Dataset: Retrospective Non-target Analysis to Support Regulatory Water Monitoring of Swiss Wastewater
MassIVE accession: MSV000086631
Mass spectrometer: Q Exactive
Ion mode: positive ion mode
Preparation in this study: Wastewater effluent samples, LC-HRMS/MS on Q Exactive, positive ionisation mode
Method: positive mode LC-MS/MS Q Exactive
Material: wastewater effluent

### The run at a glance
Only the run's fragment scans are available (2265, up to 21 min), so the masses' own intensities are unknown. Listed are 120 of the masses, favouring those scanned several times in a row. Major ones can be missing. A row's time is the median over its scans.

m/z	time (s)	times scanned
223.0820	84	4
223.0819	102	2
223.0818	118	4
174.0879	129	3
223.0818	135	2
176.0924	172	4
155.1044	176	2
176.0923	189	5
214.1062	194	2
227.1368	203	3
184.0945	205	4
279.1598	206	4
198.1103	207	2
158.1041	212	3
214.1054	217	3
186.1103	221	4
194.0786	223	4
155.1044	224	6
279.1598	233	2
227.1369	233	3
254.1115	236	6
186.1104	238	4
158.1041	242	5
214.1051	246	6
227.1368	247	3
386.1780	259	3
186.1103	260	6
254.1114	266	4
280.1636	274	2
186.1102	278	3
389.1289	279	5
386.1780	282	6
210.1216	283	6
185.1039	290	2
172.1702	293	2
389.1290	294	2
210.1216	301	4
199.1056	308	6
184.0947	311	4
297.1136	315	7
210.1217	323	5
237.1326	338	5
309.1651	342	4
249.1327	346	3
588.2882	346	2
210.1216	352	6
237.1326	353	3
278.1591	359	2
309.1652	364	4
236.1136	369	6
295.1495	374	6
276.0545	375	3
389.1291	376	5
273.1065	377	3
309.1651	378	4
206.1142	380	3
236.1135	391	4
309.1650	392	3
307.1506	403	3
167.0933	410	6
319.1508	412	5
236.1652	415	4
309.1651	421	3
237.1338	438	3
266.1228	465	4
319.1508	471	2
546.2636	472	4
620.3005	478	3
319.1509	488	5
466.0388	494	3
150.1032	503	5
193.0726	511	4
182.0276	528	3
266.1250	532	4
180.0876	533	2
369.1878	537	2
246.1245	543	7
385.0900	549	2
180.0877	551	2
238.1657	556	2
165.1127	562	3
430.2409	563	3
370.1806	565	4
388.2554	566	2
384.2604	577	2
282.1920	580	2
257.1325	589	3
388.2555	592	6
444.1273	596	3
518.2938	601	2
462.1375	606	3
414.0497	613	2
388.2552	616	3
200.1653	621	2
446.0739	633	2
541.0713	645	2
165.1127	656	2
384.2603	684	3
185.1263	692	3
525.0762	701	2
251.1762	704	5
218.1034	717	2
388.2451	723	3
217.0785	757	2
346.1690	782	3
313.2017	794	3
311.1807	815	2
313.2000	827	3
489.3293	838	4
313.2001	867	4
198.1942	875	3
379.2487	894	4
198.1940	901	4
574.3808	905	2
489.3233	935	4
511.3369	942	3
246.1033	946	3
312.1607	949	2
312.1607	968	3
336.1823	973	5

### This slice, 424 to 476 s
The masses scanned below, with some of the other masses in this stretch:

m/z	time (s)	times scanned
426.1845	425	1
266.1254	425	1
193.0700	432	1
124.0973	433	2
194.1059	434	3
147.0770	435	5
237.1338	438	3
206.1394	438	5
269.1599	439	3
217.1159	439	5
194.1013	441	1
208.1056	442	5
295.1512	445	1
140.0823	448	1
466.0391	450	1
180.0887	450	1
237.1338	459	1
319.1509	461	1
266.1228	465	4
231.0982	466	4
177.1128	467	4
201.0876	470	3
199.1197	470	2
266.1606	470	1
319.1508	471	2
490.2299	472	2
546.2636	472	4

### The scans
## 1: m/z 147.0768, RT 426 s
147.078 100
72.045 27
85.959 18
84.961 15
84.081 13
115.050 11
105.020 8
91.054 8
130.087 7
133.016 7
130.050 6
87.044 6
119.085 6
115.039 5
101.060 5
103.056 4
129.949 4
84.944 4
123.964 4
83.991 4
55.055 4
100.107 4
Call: Ion C5H11N2O3+, likely [M+H]+ of C5H10N2O3; structure open.

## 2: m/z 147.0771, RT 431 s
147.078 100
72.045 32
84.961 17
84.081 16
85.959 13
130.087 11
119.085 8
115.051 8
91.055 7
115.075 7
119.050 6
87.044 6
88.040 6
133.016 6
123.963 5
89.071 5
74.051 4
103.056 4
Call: Ion C5H11N2O3+, likely [M+H]+ of C5H10N2O3; structure open.

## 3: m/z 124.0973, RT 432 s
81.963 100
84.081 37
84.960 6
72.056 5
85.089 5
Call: Unassigned.

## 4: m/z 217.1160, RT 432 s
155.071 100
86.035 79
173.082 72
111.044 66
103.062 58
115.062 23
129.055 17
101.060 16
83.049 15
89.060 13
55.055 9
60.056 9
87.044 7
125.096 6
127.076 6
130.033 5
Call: Fragments with one fitting formula: 89.060 C4H9O2+.

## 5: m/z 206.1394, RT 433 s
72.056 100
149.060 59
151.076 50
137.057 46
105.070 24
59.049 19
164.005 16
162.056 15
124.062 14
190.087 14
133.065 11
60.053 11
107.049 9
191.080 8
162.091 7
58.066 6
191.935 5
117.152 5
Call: Best ion formula, uncertain: C9H20NO4+. The call may need more than this one scan. Some main peaks are unassigned, so the spectrum may be mixed.

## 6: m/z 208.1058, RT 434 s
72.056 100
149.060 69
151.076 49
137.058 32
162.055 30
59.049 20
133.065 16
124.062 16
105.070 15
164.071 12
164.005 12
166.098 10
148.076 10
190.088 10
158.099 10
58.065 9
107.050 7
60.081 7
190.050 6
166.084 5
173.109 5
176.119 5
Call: Fragments with one fitting formula: 166.098 C8H12N3O+, 72.056 C2H6N3+, 60.081 C3H10N+, 59.049 C3H7O+, 58.065 C3H8N+.

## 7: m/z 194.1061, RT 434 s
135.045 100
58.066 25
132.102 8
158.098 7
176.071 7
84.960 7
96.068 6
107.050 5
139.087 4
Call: Fragments with one fitting formula: 58.066 C3H8N+.

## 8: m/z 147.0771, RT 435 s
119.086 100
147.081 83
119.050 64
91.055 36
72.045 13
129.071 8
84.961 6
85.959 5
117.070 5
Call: Precursor loses C2H5NO2 to 72.045. Fragments with one fitting formula: 72.045 C3H6NO+.

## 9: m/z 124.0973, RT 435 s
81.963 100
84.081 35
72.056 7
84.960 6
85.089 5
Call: Unknown.

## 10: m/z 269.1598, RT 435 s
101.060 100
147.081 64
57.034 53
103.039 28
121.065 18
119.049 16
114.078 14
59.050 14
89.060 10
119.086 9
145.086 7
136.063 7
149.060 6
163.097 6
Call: Ranked ion formulas (unconfirmed): C11H25O7+, score 0.38. Fragments with one fitting formula: 163.097 C7H15O4+, 89.060 C4H9O2+, 59.050 C3H7O+, 57.034 C3H5O+.

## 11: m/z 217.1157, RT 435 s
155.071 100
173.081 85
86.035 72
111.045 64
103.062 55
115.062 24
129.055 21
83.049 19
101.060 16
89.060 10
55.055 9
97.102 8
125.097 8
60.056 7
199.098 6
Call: Fragments with one fitting formula: 89.060 C4H9O2+.

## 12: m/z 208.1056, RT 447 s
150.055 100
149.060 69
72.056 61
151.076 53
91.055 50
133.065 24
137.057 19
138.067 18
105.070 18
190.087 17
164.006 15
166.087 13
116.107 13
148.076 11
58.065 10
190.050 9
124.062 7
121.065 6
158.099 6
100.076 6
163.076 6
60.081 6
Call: Fragments with one fitting formula: 138.067 C6H8N3O+, 116.107 C6H14NO+, 100.076 C5H10NO+, 72.056 C2H6N3+, 60.081 C3H10N+, 58.065 C3H8N+.

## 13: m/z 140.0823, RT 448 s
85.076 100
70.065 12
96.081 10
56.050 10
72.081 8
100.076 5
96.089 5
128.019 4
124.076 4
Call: Composition C6H10N3O+; not identified further.
Peaks: 100.076 = C5H10NO+ (loss of CN2); 85.076 = C4H9N2+ (loss of C2HNO); 72.081 = C4H10N+ (loss of C2N2O); 70.065 = C4H8N+ (loss of C2H2N2O); 56.050 = C3H6N+ (loss of C3H4N2O)

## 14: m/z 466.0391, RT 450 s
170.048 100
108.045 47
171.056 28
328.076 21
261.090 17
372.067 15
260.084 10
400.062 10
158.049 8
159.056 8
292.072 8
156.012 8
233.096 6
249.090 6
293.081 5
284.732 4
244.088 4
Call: Ion C18H16N3O8S2+, likely [M+H]+ of C18H15N3O8S2; structure open.
Peaks: 328.076 = C16H14N3O3S+ (loss of C2H2O5S); 292.072 = C16H10N3O3+ (loss of C2H6O5S2); 261.090 = C16H11N3O+•; 260.084 = C16H10N3O+; 244.088 = C16H10N3+; 171.056 = C10H7N2O+; 159.056 = C9H7N2O+; 156.012 = C6H6NO2S+; 108.045 = C6H6NO+

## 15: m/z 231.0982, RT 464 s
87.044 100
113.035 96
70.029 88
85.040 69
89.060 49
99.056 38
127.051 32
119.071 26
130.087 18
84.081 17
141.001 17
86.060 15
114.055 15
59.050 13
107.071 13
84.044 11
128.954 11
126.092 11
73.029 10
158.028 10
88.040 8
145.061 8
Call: Composition C9H15N2O5+; not identified further.
Peaks: 145.061 = C5H9N2O3+ (loss of C4H6O2); 130.087 = C6H12NO2+ (loss of C3H3NO3); 127.051 = C5H7N2O2+ (loss of C4H8O3); 126.092 = C7H12NO+ (loss of C2H3NO4); 119.071 = C5H11O3+ (loss of C4H4N2O2); 114.055 = C5H8NO2+ (loss of C4H7NO3); 113.035 = C4H5N2O2+ (loss of C5H10O3); 107.071 = C4H11O3+ (loss of C5H4N2O2); 99.056 = C4H7N2O+ (loss of C5H8O4); 89.060 = C4H9O2+ (loss of C5H6N2O3); 88.040 = C3H6NO2+ (loss of C6H9NO3); 87.044 = C4H7O2+ (loss of C5H8N2O3); 86.060 = C4H8NO+ (loss of C5H7NO4); 85.040 = C3H5N2O+ (loss of C6H10O4); 84.081 = C5H10N+ (loss of C4H5NO5); 84.044 = C4H6NO+ (loss of C5H9NO4); 73.029 = C3H5O2+ (loss of C6H10N2O3); 70.029 = C3H4NO+ (loss of C6H11NO4); 59.050 = C3H7O+ (loss of C6H8N2O4)

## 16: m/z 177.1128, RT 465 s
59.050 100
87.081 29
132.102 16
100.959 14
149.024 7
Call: Ion C8H17O4+, likely [M+H]+ of C8H16O4; structure open.
Peaks: 87.081 = C5H11O+ (loss of C3H6O3); 59.050 = C3H7O+ (loss of C5H10O3)
Chance of each structure for C8H16O4 [M+H]+: 1-ethoxypropan-2-yl ethyl carbonate, CCOCC(C)OC(=O)OCC 10%; none of these 90%

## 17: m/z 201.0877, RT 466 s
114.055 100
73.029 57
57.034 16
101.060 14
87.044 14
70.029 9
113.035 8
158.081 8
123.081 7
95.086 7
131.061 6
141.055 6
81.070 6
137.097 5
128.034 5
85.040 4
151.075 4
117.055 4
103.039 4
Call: Composition C8H13N2O4+; not identified further.
Peaks: 158.081 = C7H12NO3+ (loss of HNCO); 141.055 = C7H9O3+ (loss of CH4N2O); 128.034 = C5H6NO3+ (loss of C3H7NO); 117.055 = C5H9O3+ (loss of C3H4N2O); 114.055 = C5H8NO2+ (loss of C3H5NO2); 113.035 = C4H5N2O2+ (loss of C4H8O2); 103.039 = C4H7O3+ (loss of C4H6N2O); 101.060 = C5H9O2+ (loss of C3H4N2O2); 95.086 = C7H11+ (loss of CH2N2O4); 87.044 = C4H7O2+ (loss of C4H6N2O2); 85.040 = C3H5N2O+ (loss of C5H8O3); 81.070 = C6H9+ (loss of C2H4N2O4); 73.029 = C3H5O2+ (loss of C5H8N2O2); 70.029 = C3H4NO+ (loss of C5H9NO3); 57.034 = C3H5O+ (loss of C5H8N2O3)

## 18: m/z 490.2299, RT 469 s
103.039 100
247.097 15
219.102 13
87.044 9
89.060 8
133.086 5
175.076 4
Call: Ion C22H36NO11+; neutral C22H32O11, RDBE 7; structure open.
Peaks: 247.097 = C14H15O4+; 219.102 = C13H15O3+; 175.076 = C11H11O2+; 133.086 = C6H13O3+; 103.039 = C4H7O3+; 89.060 = C4H9O2+; 87.044 = C4H7O2+

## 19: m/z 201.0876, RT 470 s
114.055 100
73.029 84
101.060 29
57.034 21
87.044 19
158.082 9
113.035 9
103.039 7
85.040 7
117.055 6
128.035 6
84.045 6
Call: Composition C8H13N2O4+; not identified further.
Peaks: 158.082 = C7H12NO3+ (loss of HNCO); 128.035 = C5H6NO3+ (loss of C3H7NO); 117.055 = C5H9O3+ (loss of C3H4N2O); 114.055 = C5H8NO2+ (loss of C3H5NO2); 113.035 = C4H5N2O2+ (loss of C4H8O2); 103.039 = C4H7O3+ (loss of C4H6N2O); 101.060 = C5H9O2+ (loss of C3H4N2O2); 87.044 = C4H7O2+ (loss of C4H6N2O2); 85.040 = C3H5N2O+ (loss of C5H8O3); 84.045 = C4H6NO+ (loss of C4H7NO3); 73.029 = C3H5O2+ (loss of C5H8N2O2); 57.034 = C3H5O+ (loss of C5H8N2O3)

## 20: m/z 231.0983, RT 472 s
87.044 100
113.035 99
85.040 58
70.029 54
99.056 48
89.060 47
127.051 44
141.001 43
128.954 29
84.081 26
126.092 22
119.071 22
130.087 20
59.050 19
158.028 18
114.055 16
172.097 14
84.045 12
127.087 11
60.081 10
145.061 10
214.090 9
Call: Composition C9H15N2O5+; not identified further.
Peaks: 172.097 = C8H14NO3+ (loss of CHNO2); 145.061 = C5H9N2O3+ (loss of C4H6O2); 130.087 = C6H12NO2+ (loss of C3H3NO3); 127.087 = C6H11N2O+ (loss of C3H4O4); 127.051 = C5H7N2O2+ (loss of C4H8O3); 126.092 = C7H12NO+ (loss of C2H3NO4); 119.071 = C5H11O3+ (loss of C4H4N2O2); 114.055 = C5H8NO2+ (loss of C4H7NO3); 113.035 = C4H5N2O2+ (loss of C5H10O3); 99.056 = C4H7N2O+ (loss of C5H8O4); 89.060 = C4H9O2+ (loss of C5H6N2O3); 87.044 = C4H7O2+ (loss of C5H8N2O3); 85.040 = C3H5N2O+ (loss of C6H10O4); 84.081 = C5H10N+ (loss of C4H5NO5); 84.045 = C4H6NO+ (loss of C5H9NO4); 70.029 = C3H4NO+ (loss of C6H11NO4); 60.081 = C3H10N+ (loss of C6H5NO5); 59.050 = C3H7O+ (loss of C6H8N2O4)

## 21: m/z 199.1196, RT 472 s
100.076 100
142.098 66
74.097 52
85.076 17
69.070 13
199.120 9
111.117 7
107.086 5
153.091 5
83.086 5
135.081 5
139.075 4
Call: Ion C8H15N4O2+, likely [M+H]+ of C8H14N4O2; structure open.
Peaks: 199.120 = precursor; 142.098 = C6H12N3O+ (loss of C2H3NO); 100.076 = C5H10NO+ (loss of C3H5N3O); 85.076 = C4H9N2+ (loss of C4H6N2O2); 83.086 = C6H11+ (loss of C2H4N4O2); 74.097 = C4H12N+ (loss of C4H3N3O2); 69.070 = C5H9+ (loss of C3H6N4O2)

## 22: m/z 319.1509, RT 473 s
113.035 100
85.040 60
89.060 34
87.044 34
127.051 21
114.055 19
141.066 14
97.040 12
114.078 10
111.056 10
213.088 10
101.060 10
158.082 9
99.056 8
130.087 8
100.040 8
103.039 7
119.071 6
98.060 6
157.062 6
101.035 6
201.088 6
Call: Ion C13H23N2O7+, likely [M+H]+ of C13H22N2O7; structure open.
Peaks: 213.088 = C9H13N2O4+ (loss of C4H10O3); 201.088 = C8H13N2O4+ (loss of C5H10O3); 158.082 = C7H12NO3+ (loss of C6H11NO4); 157.062 = C6H9N2O3+ (loss of C7H14O4); 141.066 = C6H9N2O2+ (loss of C7H14O5); 130.087 = C6H12NO2+ (loss of C7H11NO5); 127.051 = C5H7N2O2+ (loss of C8H16O5); 119.071 = C5H11O3+; 114.055 = C5H8NO2+; 113.035 = C4H5N2O2+; 111.056 = C5H7N2O+; 103.039 = C4H7O3+; 101.060 = C5H9O2+; 101.035 = C3H5N2O2+; 100.040 = C4H6NO2+; 99.056 = C4H7N2O+; 98.060 = C5H8NO+; 97.040 = C4H5N2O+; 89.060 = C4H9O2+; 87.044 = C4H7O2+; 85.040 = C3H5N2O+

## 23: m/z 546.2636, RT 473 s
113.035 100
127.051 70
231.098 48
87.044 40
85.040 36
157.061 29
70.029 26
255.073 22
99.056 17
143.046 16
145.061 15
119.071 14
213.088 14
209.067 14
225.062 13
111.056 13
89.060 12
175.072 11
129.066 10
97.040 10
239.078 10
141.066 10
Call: Fragments with one fitting formula: 157.061 C6H9N2O3+, 145.061 C5H9N2O3+, 143.046 C5H7N2O3+, 141.066 C6H9N2O2+, 129.066 C5H9N2O2+, 127.051 C5H7N2O2+, 119.071 C5H11O3+, 113.035 C4H5N2O2+, 111.056 C5H7N2O+, 99.056 C4H7N2O+, 97.040 C4H5N2O+, 89.060 C4H9O2+, 87.044 C4H7O2+, 85.040 C3H5N2O+, 70.029 C3H4NO+.

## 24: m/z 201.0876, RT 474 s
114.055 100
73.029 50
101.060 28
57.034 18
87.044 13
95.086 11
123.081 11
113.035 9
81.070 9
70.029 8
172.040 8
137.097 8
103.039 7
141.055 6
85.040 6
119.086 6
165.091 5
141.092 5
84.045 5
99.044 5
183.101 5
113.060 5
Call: Composition C8H13N2O4+; not identified further.
Peaks: 141.055 = C7H9O3+ (loss of CH4N2O); 114.055 = C5H8NO2+ (loss of C3H5NO2); 113.060 = C6H9O2+ (loss of C2H4N2O2); 113.035 = C4H5N2O2+ (loss of C4H8O2); 103.039 = C4H7O3+ (loss of C4H6N2O); 101.060 = C5H9O2+ (loss of C3H4N2O2); 99.044 = C5H7O2+ (loss of C3H6N2O2); 95.086 = C7H11+ (loss of CH2N2O4); 87.044 = C4H7O2+ (loss of C4H6N2O2); 85.040 = C3H5N2O+ (loss of C5H8O3); 84.045 = C4H6NO+ (loss of C4H7NO3); 81.070 = C6H9+ (loss of C2H4N2O4); 73.029 = C3H5O2+ (loss of C5H8N2O2); 70.029 = C3H4NO+ (loss of C5H9NO3); 57.034 = C3H5O+ (loss of C5H8N2O3)

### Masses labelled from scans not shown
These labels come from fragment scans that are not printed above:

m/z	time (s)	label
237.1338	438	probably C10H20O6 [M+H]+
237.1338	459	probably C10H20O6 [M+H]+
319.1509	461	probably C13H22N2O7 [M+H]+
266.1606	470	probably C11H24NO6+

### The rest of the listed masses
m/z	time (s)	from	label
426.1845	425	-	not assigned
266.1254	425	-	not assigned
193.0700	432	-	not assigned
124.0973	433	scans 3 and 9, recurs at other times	not assigned (perhaps background, or a peak's tail)
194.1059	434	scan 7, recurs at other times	not assigned (perhaps background, or a peak's tail)
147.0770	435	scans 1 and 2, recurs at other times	probably C5H10N2O3 [M+H]+ (perhaps background, or a peak's tail)
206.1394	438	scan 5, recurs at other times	tentatively C9H20NO4+ (the spectrum may be mixed) (perhaps background, or a peak's tail)
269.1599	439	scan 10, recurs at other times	not assigned (perhaps background, or a peak's tail)
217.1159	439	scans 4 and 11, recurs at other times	not assigned (perhaps background, or a peak's tail)
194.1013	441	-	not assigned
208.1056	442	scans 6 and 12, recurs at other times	not assigned (perhaps background, or a peak's tail)
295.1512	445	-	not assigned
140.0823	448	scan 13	C6H10N3O+
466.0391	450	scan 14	probably C18H15N3O8S2 [M+H]+
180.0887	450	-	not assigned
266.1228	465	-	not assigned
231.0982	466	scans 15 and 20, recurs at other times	C9H15N2O5+ (perhaps background, or a peak's tail)
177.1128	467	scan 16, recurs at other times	probably C8H16O4 [M+H]+ (perhaps background, or a peak's tail)
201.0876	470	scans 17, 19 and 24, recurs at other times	C8H13N2O4+ (perhaps background, or a peak's tail)
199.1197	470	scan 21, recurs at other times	probably C8H14N4O2 [M+H]+ (perhaps background, or a peak's tail)
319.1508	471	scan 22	probably C13H22N2O7 [M+H]+
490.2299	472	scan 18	C22H36NO11+
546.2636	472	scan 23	not assigned